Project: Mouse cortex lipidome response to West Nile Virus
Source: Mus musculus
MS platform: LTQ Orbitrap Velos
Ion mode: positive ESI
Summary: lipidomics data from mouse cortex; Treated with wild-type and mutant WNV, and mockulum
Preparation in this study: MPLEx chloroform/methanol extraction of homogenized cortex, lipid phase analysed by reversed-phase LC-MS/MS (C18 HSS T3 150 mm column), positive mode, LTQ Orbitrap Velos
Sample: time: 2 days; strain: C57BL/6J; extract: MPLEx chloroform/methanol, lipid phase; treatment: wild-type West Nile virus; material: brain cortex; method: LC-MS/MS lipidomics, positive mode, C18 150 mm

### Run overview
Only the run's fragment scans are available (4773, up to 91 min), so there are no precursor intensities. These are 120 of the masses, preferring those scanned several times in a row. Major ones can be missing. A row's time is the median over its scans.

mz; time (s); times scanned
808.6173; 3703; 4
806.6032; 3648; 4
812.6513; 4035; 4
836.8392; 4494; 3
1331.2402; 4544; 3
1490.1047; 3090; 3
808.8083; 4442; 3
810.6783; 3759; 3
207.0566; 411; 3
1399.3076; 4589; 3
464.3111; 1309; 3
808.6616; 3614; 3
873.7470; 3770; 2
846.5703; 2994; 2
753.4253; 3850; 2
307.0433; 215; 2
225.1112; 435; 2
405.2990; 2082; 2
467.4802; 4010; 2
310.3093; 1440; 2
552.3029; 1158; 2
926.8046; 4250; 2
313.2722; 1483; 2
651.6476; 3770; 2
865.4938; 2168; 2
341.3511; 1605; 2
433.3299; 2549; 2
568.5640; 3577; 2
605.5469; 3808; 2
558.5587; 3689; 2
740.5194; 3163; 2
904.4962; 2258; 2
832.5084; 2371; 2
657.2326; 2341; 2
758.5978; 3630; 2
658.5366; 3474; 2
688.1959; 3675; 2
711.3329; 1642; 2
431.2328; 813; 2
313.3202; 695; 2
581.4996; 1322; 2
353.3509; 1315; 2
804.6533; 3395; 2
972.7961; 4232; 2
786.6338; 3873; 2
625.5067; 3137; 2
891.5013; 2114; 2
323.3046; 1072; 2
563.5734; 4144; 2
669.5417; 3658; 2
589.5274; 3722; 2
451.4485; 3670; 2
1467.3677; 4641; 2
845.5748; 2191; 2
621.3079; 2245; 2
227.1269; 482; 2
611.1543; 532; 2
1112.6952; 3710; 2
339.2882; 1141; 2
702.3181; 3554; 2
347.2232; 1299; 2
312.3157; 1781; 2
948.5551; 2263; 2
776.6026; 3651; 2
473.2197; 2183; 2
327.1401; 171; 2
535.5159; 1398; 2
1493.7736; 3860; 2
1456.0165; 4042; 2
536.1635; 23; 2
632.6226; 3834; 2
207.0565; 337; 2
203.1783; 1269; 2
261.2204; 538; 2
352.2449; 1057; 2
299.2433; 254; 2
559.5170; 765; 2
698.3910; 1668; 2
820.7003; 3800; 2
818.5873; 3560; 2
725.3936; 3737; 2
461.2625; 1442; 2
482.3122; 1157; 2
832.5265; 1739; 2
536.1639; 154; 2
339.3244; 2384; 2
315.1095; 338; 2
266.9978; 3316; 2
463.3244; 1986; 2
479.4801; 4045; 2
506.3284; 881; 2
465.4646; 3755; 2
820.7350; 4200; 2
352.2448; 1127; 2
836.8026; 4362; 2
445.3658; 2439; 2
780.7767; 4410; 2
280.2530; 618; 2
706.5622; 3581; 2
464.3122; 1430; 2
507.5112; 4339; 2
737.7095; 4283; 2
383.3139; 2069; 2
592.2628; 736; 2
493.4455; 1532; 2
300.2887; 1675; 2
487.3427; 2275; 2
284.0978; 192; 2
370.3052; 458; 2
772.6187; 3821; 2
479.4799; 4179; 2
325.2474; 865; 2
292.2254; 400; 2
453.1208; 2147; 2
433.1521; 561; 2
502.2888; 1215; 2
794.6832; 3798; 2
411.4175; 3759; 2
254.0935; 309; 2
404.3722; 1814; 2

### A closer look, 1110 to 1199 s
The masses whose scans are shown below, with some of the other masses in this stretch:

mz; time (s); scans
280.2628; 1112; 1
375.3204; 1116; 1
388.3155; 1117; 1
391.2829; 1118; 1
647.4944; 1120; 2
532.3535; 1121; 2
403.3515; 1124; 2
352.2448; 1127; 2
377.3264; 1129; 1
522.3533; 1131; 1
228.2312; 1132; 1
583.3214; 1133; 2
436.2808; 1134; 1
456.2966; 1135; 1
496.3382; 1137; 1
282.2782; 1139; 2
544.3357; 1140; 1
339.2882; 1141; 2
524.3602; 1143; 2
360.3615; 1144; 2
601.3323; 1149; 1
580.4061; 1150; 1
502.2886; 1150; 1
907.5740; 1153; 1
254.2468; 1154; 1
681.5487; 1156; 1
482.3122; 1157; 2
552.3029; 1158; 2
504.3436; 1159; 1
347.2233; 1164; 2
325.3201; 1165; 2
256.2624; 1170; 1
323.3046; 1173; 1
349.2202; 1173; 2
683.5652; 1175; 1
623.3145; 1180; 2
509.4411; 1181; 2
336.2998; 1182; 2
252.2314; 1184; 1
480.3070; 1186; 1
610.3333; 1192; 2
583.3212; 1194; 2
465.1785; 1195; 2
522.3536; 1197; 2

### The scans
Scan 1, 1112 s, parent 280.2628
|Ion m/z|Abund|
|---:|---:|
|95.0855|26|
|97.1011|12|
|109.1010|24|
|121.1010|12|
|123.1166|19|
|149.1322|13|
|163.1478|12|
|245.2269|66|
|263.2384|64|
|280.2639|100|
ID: Likely formula C18H33NO ([M+H]+, ion C18H34NO+).
Peaks:
  95.0855 C7H11+ loss of C11H23NO
  97.1011 C7H13+ loss of C11H21NO
  109.1010 C8H13+ loss of C10H21NO
  121.1010 C9H13+ loss of C9H21NO
  123.1166 C9H15+ loss of C9H19NO
  149.1322 C11H17+ loss of C7H17NO
  163.1478 C12H19+ loss of C6H15NO
  245.2269 C18H29+ loss of H2O + NH3
  280.2639 C18H34NO+ (precursor)

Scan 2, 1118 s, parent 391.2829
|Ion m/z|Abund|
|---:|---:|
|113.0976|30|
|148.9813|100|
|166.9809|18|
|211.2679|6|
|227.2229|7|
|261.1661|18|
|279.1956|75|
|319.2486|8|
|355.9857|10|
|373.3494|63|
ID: Best ion formula, uncertain: C24H39O4+. Some main peaks are unassigned, so the spectrum may be mixed.

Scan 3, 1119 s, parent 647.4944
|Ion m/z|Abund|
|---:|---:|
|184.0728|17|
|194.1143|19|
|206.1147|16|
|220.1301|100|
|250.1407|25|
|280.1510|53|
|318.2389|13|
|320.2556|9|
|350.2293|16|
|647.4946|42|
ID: Likely formula C36H68N2O6 ([M+Na]+, ion C36H68N2NaO6+).
Peaks:
  194.1143 C9H17NNaO2+
  206.1147 C10H17NNaO2+
  220.1301 C11H19NNaO2+
  250.1407 C12H21NNaO3+
  280.1510 C13H23NNaO4+
  318.2389 C18H33NNaO2+
  320.2556 C18H35NNaO2+
  350.2293 C18H33NNaO4+
  647.4946 C36H68N2NaO6+ (precursor)

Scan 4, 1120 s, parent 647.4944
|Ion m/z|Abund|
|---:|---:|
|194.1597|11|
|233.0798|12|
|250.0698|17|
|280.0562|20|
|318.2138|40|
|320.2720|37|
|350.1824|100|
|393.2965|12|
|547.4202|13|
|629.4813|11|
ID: Best ion formula, uncertain: C36H68N2NaO6+. A better scan would help confirm this.

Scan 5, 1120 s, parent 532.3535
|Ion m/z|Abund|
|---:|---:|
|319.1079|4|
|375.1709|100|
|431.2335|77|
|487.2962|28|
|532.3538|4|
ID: Tentative formulas, best first: C31H51NO4P+ 0.77. If right, neutral C31H50NO4P, [M+H]+. Assuming C31H51NO4P+: fragment formulas: 487.2962 C29H44O4P+, 431.2335 C25H36O4P+, 375.1709 C21H28O4P+, 319.1079 C17H20O4P+. Mass differences fit C2H7N to 487.2962.

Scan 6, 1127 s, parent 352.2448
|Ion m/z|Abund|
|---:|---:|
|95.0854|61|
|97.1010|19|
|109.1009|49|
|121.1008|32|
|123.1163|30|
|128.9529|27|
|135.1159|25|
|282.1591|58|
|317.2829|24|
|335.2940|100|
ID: By mass alone: 135.1159 C10H15+, 123.1163 C9H15+, 121.1008 C9H13+, 109.1009 C8H13+, 97.1010 C7H13+, 95.0854 C7H11+.

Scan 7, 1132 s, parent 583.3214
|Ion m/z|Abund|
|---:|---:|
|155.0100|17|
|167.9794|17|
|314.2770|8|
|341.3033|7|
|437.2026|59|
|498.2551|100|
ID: Best ion formula, uncertain: C27H52O11P+. A better scan would help confirm this.

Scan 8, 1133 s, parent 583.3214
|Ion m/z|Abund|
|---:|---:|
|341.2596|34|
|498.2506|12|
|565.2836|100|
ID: Best ion formula, uncertain: C27H52O11P+. A better scan would help confirm this. Some main peaks are unassigned, so the spectrum may be mixed.

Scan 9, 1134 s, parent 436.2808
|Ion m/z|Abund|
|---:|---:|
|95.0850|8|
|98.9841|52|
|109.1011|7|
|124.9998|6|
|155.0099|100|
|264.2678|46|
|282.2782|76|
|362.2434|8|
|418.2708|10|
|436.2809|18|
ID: Tentatively the lipid LPE O-16:2 (C21H42NO6P, [M+H]+).
Peaks:
  95.0850 C7H11+
  98.9841 H4O4P+
  109.1011 C8H13+
  124.9998 C2H6O4P+
  155.0099 C3H8O5P+
  264.2678 C18H34N+ loss of C3H9O6P
  282.2782 C18H36NO+ loss of C3H7O5P
  362.2434 C18H37NO4P+ loss of C3H6O2
  418.2708 C21H41NO5P+ loss of H2O
  436.2809 C21H43NO6P+ (precursor)

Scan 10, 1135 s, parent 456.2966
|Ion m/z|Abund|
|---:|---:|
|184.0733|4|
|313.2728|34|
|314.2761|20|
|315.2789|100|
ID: Tentative formulas, best first: C28H39N3NaO+ 0.12. Mass differences fit C2H8NO4P to 315.2789.

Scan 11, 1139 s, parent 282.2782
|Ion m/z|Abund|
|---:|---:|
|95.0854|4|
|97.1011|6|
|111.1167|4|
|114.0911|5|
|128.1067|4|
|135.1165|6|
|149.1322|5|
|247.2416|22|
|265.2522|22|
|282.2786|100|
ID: Tentatively the lipid FA 18:1 amide (C18H35NO, [M+H]+).
Peaks:
  95.0854 C7H11+ loss of C11H25NO
  97.1011 C7H13+ loss of C11H23NO
  111.1167 C8H15+ loss of C10H21NO
  114.0911 C6H12NO+ loss of C12H24
  128.1067 C7H14NO+ loss of C11H22
  135.1165 C10H15+
  149.1322 C11H17+
  247.2416 C18H31+ loss of H2O + NH3
  265.2522 C18H33O+ loss of NH3
  282.2786 C18H36NO+ (precursor)

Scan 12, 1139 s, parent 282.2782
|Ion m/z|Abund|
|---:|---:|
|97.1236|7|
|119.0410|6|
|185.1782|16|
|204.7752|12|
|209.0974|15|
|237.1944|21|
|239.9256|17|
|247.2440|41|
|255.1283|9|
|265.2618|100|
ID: Composition C18H36NO+; not identified further. A better scan would help confirm this.

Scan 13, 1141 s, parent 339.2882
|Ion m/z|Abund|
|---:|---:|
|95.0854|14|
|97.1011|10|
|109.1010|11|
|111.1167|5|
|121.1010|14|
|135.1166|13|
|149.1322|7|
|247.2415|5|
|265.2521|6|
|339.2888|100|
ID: Likely formula C21H40O4 ([M+H-H2O]+, ion C21H39O3+).
Peaks:
  95.0854 C7H11+
  97.1011 C7H13+
  109.1010 C8H13+
  111.1167 C8H15+
  121.1010 C9H13+
  135.1166 C10H15+
  149.1322 C11H17+ loss of C10H22O3
  247.2415 C18H31+ loss of C3H8O3
  265.2521 C18H33O+ loss of C3H6O2
  339.2888 C21H39O3+ (precursor)

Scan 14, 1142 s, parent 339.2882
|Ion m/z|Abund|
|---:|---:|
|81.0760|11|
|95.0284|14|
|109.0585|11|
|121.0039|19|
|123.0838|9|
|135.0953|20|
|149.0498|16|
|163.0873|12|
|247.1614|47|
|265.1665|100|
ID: Composition C21H39O3+; not identified further. A better scan would help confirm this. Some main peaks are unassigned, so the spectrum may be mixed.

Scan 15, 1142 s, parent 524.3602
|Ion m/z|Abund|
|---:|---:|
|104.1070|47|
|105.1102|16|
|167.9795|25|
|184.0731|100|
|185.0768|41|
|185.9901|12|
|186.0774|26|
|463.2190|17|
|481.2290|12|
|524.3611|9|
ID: Best ion formula, uncertain: C26H53NO7P+. The selected precursor is its M+2 isotope peak.

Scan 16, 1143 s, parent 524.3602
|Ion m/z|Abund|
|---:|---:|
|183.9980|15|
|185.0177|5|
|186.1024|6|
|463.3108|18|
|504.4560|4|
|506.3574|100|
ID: Best ion formula, uncertain: C26H53NO7P+. The selected precursor is its M+2 isotope peak.

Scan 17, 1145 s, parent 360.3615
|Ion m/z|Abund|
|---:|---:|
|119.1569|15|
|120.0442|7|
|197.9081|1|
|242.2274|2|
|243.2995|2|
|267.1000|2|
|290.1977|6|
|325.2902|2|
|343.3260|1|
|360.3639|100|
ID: Composition C25H46N+; not identified further. A better scan would help confirm this.

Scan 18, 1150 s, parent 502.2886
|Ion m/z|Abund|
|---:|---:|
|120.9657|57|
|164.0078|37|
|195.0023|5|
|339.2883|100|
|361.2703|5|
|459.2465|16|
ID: Likely formula C23H46NO7P ([M+Na]+, ion C23H46NNaO7P+). Likely class: Glycerophospholipids.
Peaks:
  164.0078 C2H8NNaO4P+
  195.0023 C3H9NaO6P+
  339.2883 C21H39O3+ loss of C2H7NNaO4P
  361.2703 C21H38NaO3+ loss of C2H8NO4P
  459.2465 C21H41NaO7P+ loss of C2H5N

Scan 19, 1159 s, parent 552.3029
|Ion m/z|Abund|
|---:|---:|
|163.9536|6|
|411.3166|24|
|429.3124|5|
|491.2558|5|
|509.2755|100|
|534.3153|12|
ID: Composition C27H48NNaO7P+; not identified further. A better scan would help confirm this. Some main peaks are unassigned, so the spectrum may be mixed.

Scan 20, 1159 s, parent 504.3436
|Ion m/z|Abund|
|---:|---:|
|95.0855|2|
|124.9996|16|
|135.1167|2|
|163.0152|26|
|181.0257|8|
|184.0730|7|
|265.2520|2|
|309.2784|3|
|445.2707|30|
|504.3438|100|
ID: Likely the lipid LPC O-18:3 (C26H50NO6P, [M+H]+).
Peaks:
  95.0855 C7H11+
  124.9996 C2H6O4P+
  135.1167 C10H15+
  163.0152 C5H8O4P+
  181.0257 C5H10O5P+
  184.0730 C5H15NO4P+
  265.2520 C18H33O+
  309.2784 C20H37O2+ loss of C6H14NO4P
  445.2707 C23H42O6P+ loss of C3H9N
  504.3438 C26H51NO6P+ (precursor)

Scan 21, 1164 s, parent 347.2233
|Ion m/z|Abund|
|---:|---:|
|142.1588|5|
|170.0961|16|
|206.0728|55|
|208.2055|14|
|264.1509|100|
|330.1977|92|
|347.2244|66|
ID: Best ion formula, uncertain: C21H32ClN2+.
Peaks:
  142.1588 C9H20N+
  170.0961 C12H12N+ loss of C9H20ClN
  206.0728 C12H13ClN+ loss of C9H19N
  208.2055 C14H26N+ loss of C7H6ClN
  264.1509 C16H23ClN+ loss of C5H9N
  330.1977 C21H29ClN+ loss of NH3
  347.2244 C21H32ClN2+ (precursor)

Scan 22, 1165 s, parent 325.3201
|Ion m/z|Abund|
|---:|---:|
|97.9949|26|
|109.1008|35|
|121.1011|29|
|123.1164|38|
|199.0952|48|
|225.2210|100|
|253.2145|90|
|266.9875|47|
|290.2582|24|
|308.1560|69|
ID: Best ion formula, uncertain: C20H41N2O+. A better scan would help confirm this.

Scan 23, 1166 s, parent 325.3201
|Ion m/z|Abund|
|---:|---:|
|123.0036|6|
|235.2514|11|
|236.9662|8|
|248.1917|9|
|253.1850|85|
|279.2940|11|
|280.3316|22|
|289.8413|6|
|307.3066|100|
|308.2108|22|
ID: Best ion formula, uncertain: C20H41N2O+. A better scan would help confirm this.

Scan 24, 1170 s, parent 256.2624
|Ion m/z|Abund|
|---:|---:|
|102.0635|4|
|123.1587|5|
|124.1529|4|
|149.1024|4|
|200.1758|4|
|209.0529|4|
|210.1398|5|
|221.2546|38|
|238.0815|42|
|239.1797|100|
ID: Best ion formula, uncertain: C16H34NO+. Some main peaks are unassigned, so the spectrum may be mixed.

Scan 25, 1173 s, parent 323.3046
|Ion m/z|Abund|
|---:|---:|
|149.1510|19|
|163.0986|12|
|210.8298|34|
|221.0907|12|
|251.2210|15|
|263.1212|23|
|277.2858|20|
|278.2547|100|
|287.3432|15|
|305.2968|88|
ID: Best ion formula, uncertain: C20H39N2O+. A better scan would help confirm this. Some main peaks are unassigned, so the spectrum may be mixed.

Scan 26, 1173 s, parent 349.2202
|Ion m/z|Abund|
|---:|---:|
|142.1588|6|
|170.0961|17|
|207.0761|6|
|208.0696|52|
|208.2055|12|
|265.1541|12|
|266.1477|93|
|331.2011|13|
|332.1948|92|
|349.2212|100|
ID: Tentative formulas, best first: C16H30N4NaO3+ 0.27. Mass differences fit NH3 to 332.1948. By mass alone: 142.1588 C9H20N+.

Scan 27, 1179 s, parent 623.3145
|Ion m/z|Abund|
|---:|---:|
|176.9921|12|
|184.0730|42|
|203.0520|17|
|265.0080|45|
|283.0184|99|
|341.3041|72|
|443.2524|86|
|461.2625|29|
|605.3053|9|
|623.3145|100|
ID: Tentative formulas, best first: C27H53NaO12P+ 0.80. If right, neutral C27H53O12P, [M+Na]+. Assuming C27H53NaO12P+: peaks explained: 605.3053 C27H51NaO11P+, 461.2625 C21H43NaO7P+, 443.2524 C21H41NaO6P+, 341.3041 C21H41O3+, 283.0184 C6H13NaO9P+, 265.0080 C6H11NaO8P+, 203.0520 C6H12NaO6+, 176.9921 C3H7NaO5P+. Mass differences fit C6H10O5 to 461.2625, C6H12O6 to 443.2524.

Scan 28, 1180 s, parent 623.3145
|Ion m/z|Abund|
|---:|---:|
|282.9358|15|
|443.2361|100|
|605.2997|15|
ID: Composition C27H53NaO12P+; not identified further. A better scan would help confirm this.

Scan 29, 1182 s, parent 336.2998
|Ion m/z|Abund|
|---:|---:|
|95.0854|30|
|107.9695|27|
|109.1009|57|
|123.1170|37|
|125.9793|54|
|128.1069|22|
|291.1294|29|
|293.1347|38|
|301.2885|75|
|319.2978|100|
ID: Best ion formula, uncertain: C20H38N3O+.

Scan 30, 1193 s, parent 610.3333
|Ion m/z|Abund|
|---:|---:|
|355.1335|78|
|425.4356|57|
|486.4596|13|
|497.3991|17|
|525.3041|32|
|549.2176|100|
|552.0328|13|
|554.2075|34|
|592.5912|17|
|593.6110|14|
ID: Reads as siloxane background ion. A better scan would help confirm this.

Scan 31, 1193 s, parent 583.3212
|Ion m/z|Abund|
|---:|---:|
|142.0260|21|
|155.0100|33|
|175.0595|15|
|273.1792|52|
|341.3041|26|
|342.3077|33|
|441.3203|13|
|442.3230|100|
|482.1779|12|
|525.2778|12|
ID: Likely formula C27H51O11P ([M+H]+, ion C27H52O11P+).

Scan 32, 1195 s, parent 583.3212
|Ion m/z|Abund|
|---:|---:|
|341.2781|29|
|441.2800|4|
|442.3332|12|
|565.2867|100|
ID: Best ion formula, uncertain: C27H52O11P+. A better scan would help confirm this. Some main peaks are unassigned, so the spectrum may be mixed.

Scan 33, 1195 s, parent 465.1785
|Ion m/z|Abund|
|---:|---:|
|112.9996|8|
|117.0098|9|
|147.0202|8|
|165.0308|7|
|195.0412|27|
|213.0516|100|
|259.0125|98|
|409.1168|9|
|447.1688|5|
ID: Tentative formulas, best first: C20H35O8P2+ 0.68. If right, neutral C20H34O8P2, [M+H]+. Assuming C20H35O8P2+: assigned ions: 447.1688 C20H33O7P2+, 409.1168 C16H27O8P2+, 259.0125 C6H13O7P2+, 195.0412 C6H12O5P+, 165.0308 C5H10O4P+, 147.0202 C5H8O3P+, 112.9996 CH6O4P+.

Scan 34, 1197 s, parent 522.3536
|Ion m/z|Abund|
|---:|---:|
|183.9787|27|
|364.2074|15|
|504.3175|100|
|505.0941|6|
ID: Composition C26H53NO7P+; not identified further. A better scan would help confirm this.

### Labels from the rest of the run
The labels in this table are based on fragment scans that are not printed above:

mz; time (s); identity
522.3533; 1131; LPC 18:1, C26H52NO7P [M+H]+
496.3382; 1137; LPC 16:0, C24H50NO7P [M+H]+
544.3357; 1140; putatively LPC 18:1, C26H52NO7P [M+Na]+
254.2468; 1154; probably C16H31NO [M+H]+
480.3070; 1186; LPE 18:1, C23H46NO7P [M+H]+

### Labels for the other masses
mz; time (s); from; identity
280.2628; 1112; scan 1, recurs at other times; probably C18H33NO [M+H]+ (perhaps background, or a peak's tail)
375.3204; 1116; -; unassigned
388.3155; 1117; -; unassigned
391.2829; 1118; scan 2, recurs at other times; tentatively C24H39O4+ (the spectrum may be mixed) (perhaps background, or a peak's tail)
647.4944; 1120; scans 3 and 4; probably C36H68N2O6 [M+Na]+
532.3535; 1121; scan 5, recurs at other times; unassigned (perhaps background, or a peak's tail)
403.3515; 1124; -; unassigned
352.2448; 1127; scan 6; unassigned
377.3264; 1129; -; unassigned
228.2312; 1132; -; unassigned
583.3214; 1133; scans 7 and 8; tentatively C27H52O11P+
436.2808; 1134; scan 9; tentatively LPE O-16:2, C21H42NO6P [M+H]+
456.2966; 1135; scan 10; unassigned
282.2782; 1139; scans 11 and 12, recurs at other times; tentatively FA 18:1 amide, C18H35NO [M+H]+, usually a lab contaminant (perhaps background, or a peak's tail)
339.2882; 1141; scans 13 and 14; probably C21H40O4 [M+H-H2O]+
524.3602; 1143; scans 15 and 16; perhaps an isotope peak of C26H53NO7P+
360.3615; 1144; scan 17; probably C25H46N+
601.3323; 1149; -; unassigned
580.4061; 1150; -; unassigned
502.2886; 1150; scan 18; probably C23H46NO7P [M+Na]+
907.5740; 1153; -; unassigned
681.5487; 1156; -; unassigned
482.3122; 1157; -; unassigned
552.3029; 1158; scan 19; probably C27H48NNaO7P+ (the spectrum may be mixed)
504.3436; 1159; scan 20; likely LPC O-18:3, C26H50NO6P [M+H]+
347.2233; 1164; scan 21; tentatively C21H32ClN2+
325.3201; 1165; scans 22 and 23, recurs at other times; tentatively C20H41N2O+ (perhaps background, or a peak's tail)
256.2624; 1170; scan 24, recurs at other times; tentatively C16H34NO+ (the spectrum may be mixed) (perhaps background, or a peak's tail)
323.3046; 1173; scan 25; tentatively C20H39N2O+ (the spectrum may be mixed)
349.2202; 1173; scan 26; unassigned
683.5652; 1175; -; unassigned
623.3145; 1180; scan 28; probably C27H53NaO12P+
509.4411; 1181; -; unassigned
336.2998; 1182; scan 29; tentatively C20H38N3O+
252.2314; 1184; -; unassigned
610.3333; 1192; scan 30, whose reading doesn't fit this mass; unassigned
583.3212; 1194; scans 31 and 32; probably C27H51O11P [M+H]+
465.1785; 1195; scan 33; unassigned
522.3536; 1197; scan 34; probably C26H53NO7P+